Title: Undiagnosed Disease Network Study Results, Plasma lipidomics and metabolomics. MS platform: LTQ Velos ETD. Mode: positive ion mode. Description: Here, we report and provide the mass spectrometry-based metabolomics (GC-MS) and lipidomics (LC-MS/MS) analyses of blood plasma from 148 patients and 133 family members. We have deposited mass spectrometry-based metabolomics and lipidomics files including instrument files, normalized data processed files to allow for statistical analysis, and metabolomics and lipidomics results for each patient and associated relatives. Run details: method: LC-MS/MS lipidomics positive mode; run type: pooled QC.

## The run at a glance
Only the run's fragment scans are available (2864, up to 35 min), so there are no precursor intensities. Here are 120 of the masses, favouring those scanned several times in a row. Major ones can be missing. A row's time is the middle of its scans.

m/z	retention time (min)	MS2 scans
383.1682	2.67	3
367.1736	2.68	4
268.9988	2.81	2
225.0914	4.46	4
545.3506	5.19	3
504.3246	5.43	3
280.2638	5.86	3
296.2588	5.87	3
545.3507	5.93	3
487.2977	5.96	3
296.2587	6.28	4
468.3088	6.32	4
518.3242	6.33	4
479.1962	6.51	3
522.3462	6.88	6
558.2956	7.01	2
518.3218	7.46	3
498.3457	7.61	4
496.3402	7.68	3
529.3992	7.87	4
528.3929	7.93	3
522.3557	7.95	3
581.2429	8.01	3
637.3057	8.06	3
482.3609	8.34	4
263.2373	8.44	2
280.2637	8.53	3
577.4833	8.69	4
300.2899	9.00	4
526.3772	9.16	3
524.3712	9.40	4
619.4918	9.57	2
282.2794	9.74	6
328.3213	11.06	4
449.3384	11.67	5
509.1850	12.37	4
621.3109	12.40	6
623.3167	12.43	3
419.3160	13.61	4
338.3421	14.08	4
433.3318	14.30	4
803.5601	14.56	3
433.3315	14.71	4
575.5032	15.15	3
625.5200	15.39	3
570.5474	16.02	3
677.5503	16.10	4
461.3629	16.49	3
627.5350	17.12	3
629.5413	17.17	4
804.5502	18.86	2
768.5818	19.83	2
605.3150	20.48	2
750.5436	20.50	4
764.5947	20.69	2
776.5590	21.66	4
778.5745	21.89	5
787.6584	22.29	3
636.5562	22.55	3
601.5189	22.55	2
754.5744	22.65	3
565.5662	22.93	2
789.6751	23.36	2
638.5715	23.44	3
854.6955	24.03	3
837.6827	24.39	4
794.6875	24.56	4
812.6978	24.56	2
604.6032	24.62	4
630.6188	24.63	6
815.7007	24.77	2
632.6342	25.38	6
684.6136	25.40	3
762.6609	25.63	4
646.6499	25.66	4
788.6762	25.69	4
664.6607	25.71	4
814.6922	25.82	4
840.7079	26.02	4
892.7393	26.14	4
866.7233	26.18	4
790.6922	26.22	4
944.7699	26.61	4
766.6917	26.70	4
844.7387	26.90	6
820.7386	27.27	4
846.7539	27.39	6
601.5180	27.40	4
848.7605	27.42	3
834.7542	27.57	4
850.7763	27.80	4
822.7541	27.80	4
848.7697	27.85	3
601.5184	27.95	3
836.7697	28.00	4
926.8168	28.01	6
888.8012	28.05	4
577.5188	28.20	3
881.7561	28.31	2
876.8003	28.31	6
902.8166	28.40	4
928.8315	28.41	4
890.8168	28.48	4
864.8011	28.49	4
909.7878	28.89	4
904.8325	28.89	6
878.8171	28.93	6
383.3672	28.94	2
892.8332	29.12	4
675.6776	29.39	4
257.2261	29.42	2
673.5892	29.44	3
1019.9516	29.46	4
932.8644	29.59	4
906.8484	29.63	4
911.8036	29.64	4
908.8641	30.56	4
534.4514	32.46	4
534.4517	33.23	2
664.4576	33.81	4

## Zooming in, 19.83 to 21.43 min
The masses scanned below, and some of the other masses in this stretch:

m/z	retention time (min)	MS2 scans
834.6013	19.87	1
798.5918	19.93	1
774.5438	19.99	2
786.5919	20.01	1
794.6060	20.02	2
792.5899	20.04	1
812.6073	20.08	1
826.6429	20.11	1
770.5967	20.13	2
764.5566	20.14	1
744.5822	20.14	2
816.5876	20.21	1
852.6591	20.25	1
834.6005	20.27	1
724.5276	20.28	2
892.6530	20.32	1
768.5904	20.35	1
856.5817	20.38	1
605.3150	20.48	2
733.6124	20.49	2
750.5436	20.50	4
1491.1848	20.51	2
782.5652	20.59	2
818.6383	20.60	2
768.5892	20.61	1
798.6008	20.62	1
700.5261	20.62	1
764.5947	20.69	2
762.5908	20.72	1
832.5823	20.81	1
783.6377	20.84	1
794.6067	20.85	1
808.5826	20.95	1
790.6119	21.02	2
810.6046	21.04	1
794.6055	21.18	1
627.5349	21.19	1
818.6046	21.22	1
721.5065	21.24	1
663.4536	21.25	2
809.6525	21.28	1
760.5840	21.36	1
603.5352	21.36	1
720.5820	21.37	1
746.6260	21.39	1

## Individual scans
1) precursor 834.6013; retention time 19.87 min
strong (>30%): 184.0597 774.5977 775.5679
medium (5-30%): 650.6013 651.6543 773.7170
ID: Tentative composition C48H85NO8P+.

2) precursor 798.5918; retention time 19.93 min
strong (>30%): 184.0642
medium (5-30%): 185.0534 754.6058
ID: Tentative composition C45H83NO8P+. What was isolated is the M+2 isotope of that ion.

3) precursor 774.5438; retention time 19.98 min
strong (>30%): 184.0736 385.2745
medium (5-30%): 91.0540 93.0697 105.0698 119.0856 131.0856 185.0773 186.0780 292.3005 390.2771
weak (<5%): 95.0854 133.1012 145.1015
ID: Composition C45H77NO7P+; not identified further. Likely class: Glycerophospholipids.
Assigned peaks: 91.0540 C7H7+ | 93.0697 C7H9+ | 95.0854 C7H11+ | 105.0698 C8H9+ | 119.0856 C9H11+ | 131.0856 C10H11+ | 133.1012 C10H13+ | 145.1015 C11H13+ | 184.0736 C5H15NO4P+ | 292.3005 C20H38N+ | 385.2745 C25H37O3+ | 390.2771 C20H41NO4P+

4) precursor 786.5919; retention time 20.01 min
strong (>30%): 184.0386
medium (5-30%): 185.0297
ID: Tentatively the lipid PC 36:3 (C44H82NO8P, [M+H]+). What was isolated is the M+2 isotope of that ion.

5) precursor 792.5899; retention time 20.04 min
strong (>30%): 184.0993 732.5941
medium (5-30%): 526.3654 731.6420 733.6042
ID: Tentative composition C46H83NO7P+.

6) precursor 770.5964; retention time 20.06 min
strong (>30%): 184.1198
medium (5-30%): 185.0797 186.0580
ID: Tentative composition C47H80NO7+. This scan alone may not settle the call. Much of the strong signal is not assigned to this ion.

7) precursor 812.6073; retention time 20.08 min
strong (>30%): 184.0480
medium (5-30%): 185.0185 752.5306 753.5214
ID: Tentative composition C46H85NO8P+. What was isolated is the M+2 isotope of that ion.

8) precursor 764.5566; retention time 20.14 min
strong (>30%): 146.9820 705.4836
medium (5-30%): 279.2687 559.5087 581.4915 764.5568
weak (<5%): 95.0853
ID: Likely formula C42H80NO7P ([M+Na]+, ion C42H80NNaO7P+). Likely class: Glycerophospholipids.
Assigned peaks: 95.0853 C7H11+ | 146.9820 C2H5NaO4P+ | 279.2687 C19H35O+ | 705.4836 C39H71NaO7P+ | 764.5568 precursor

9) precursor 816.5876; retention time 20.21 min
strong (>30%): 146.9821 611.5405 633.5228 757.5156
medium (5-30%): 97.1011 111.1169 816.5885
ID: Likely formula C46H84NO7P ([M+Na]+, ion C46H84NNaO7P+). Likely class: Glycerophospholipids.
Assigned peaks: 97.1011 C7H13+ | 111.1169 C8H15+ | 146.9821 C2H5NaO4P+ | 611.5405 C41H71O3+ | 757.5156 C43H75NaO7P+ | 816.5885 precursor

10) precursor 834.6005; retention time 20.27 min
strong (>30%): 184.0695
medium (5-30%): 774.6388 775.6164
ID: Composition C48H85NO8P+; not identified further. This ion alone may not settle the call.

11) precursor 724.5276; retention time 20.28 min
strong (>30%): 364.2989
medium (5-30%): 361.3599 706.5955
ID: Tentative composition C41H75NO7P+. Likely class: Glycerophospholipids.

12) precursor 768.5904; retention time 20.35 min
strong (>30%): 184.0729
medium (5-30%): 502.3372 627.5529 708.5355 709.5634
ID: Level 3: PC O-36:4 | C44H82NO7P | [M+H]+. Sum composition; the individual chains are not resolved.
Assigned peaks: 184.0729 C5H15NO4P+ | 708.5355 C41H75NO6P+

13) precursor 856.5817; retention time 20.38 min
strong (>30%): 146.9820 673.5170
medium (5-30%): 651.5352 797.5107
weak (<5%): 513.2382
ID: Tentatively the lipid PC 40:6 (C48H84NO8P, [M+Na]+).
Assigned peaks: 146.9820 C2H5NaO4P+ | 513.2382 C27H39NaO6P+ | 797.5107 C45H75NaO8P+

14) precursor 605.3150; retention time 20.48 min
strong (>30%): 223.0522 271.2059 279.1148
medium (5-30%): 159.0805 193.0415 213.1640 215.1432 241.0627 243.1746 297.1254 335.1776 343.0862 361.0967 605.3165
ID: Neutral formula C33H50O6P2 ([M+H]+); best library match Bis (2,4-di-tert-butylphenyl) pentaerythritol diphosphite, SMILES CC(C)(C)c1ccc(OP2OCC3(CO2)COP(Oc2ccc(C(C)(C)C)cc2C(C)(C)C)OC3)c(C(C)(C)C)c1.
Assigned peaks: 159.0805 C11H11O+ | 213.1640 C16H21+ | 215.1432 C15H19O+ | 223.0522 C11H12O3P+ | 243.1746 C17H23O+ | 271.2059 C19H27O+ | 279.1148 C15H20O3P+ | 335.1776 C19H28O3P+ | 605.3165 precursor

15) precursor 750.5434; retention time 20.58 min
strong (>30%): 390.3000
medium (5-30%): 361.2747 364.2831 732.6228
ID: Tentative composition C43H77NO7P+. This scan alone may not settle the call.
Assigned peaks: 361.2747 C23H37O3+ | 390.3000 C24H40NO3+

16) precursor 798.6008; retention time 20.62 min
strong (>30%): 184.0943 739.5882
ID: Tentative composition C45H85NO8P+.
Assigned peaks: 739.5882 C43H82NO6P+•

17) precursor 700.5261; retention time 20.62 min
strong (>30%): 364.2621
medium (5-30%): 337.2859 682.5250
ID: Composition C39H75NO7P+; not identified further. This scan alone may not settle the call.
Assigned peaks: 337.2859 C18H42O3P+ | 364.2621 C18H39NO4P+

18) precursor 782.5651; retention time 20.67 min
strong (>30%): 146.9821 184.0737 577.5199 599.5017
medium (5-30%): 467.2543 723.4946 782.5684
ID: Lipid PC 34:1 (C42H82NO8P, [M+Na]+); chains and positions are not fixed.
Assigned peaks: 146.9821 C2H5NaO4P+ | 467.2543 C23H41NaO6P+ | 577.5199 C37H69O4+ | 723.4946 C39H73NaO8P+ | 782.5684 precursor

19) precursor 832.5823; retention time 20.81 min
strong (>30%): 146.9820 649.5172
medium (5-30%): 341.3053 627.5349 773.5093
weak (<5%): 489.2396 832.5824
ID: Tentatively the lipid PC 38:4 (C46H84NO8P, [M+Na]+).
Assigned peaks: 146.9820 C2H5NaO4P+ | 341.3053 C21H41O3+ | 489.2396 C25H39NaO6P+ | 773.5093 C43H75NaO8P+ | 832.5824 precursor

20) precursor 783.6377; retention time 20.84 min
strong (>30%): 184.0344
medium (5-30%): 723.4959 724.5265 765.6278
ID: Tentative composition C45H88N2O6P+. This scan alone may not settle the call. Much of the strong signal is not assigned to this ion.

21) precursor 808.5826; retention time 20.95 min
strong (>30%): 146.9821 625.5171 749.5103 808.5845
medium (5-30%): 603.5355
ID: Tentative composition C44H84NNaO8P+. Likely class: Glycerophospholipids.
Assigned peaks: 146.9821 C2H5NaO4P+ | 603.5355 C39H71O4+ | 749.5103 C41H75NaO8P+ | 808.5845 precursor

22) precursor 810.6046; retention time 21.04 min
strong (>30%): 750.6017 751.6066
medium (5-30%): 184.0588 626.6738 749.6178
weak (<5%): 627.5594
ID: Tentative composition C46H85NO8P+. This scan alone may not settle the call.

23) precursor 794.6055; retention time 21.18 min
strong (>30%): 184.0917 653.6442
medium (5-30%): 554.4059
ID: Tentative composition C46H85NO7P+. This scan alone may not settle the call. Much of the strong signal is not assigned to this ion.

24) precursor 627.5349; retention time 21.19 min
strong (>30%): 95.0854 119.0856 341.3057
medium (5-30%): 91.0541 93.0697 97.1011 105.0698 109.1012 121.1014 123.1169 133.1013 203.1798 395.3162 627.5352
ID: Composition C41H71O4+; not identified further. Likely class: Glycerolipids.
Assigned peaks: 91.0541 C7H7+ | 93.0697 C7H9+ | 95.0854 C7H11+ | 97.1011 C7H13+ | 105.0698 C8H9+ | 109.1012 C8H13+ | 119.0856 C9H11+ | 121.1014 C9H13+ | 123.1169 C9H15+ | 133.1013 C10H13+ | 203.1798 C15H23+ | 341.3057 C21H41O3+ | 395.3162 C24H43O4+ | 627.5352 precursor

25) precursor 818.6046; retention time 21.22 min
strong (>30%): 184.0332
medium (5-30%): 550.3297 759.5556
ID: Tentative composition C48H85NO7P+. This scan alone may not settle the call. Much of the strong signal is not assigned to this ion.

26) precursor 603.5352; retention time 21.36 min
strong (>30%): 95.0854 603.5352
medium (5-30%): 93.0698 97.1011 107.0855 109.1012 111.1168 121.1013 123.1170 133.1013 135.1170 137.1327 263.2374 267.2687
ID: Likely formula C39H72O5 ([M+H-H2O]+, ion C39H71O4+). Likely class: Glycerolipids.
Assigned peaks: 93.0698 C7H9+ | 95.0854 C7H11+ | 97.1011 C7H13+ | 107.0855 C8H11+ | 109.1012 C8H13+ | 111.1168 C8H15+ | 121.1013 C9H13+ | 123.1170 C9H15+ | 133.1013 C10H13+ | 135.1170 C10H15+ | 137.1327 C10H17+ | 263.2374 C18H31O+ | 267.2687 C18H35O+ | 603.5352 precursor

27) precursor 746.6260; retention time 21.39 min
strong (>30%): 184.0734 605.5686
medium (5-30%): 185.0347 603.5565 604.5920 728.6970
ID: Tentative composition C42H86N2O6P+. What was isolated is the M+1 isotope of that ion.

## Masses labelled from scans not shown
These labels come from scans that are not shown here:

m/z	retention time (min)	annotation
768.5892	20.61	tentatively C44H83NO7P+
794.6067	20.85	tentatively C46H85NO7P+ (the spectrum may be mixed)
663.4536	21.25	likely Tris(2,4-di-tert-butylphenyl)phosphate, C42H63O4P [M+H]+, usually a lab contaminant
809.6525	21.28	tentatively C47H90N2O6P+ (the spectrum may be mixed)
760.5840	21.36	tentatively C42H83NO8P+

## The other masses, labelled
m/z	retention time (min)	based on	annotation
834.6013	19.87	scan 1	tentatively C48H85NO8P+
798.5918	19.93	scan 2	perhaps an isotope peak of C45H83NO8P+
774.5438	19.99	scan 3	C45H77NO7P+
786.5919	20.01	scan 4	perhaps an isotope peak of C44H83NO8P+
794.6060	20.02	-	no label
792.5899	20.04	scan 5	tentatively C46H83NO7P+
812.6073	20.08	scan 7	perhaps an isotope peak of C46H85NO8P+
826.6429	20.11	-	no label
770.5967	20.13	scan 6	tentatively C47H80NO7+ (the spectrum may be mixed)
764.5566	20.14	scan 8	probably C42H80NO7P [M+Na]+
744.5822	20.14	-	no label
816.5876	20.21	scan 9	probably C46H84NO7P [M+Na]+
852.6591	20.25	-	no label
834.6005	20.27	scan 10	probably C48H85NO8P+
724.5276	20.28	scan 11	tentatively C41H75NO7P+
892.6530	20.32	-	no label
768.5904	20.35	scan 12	PC O-36:4, C44H82NO7P [M+H]+
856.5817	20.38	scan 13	tentatively PC 40:6, C48H84NO8P [M+Na]+
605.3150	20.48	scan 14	putatively Bis (2,4-di-tert-butylphenyl) pentaerythritol diphosphite, C33H50O6P2 [M+H]+, usually a lab contaminant
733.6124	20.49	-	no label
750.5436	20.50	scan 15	tentatively C43H77NO7P+
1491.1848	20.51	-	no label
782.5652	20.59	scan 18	PC 34:1, C42H82NO8P [M+Na]+
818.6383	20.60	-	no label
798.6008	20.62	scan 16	tentatively C45H85NO8P+
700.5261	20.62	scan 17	probably C39H75NO7P+
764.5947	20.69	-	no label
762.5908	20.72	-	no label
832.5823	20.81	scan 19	tentatively PC 38:4, C46H84NO8P [M+Na]+
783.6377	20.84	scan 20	tentatively C45H88N2O6P+ (the spectrum may be mixed)
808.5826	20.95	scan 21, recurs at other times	tentatively C44H84NNaO8P+ (perhaps background, or a peak's tail)
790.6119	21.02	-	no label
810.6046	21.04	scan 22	tentatively C46H85NO8P+
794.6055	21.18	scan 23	tentatively C46H85NO7P+ (the spectrum may be mixed)
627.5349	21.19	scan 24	C41H71O4+
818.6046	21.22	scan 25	tentatively C48H85NO7P+ (the spectrum may be mixed)
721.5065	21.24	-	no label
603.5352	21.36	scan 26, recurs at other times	probably C39H72O5 [M+H-H2O]+ (perhaps background, or a peak's tail)
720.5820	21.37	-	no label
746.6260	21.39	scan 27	perhaps an isotope peak of C42H86N2O6P+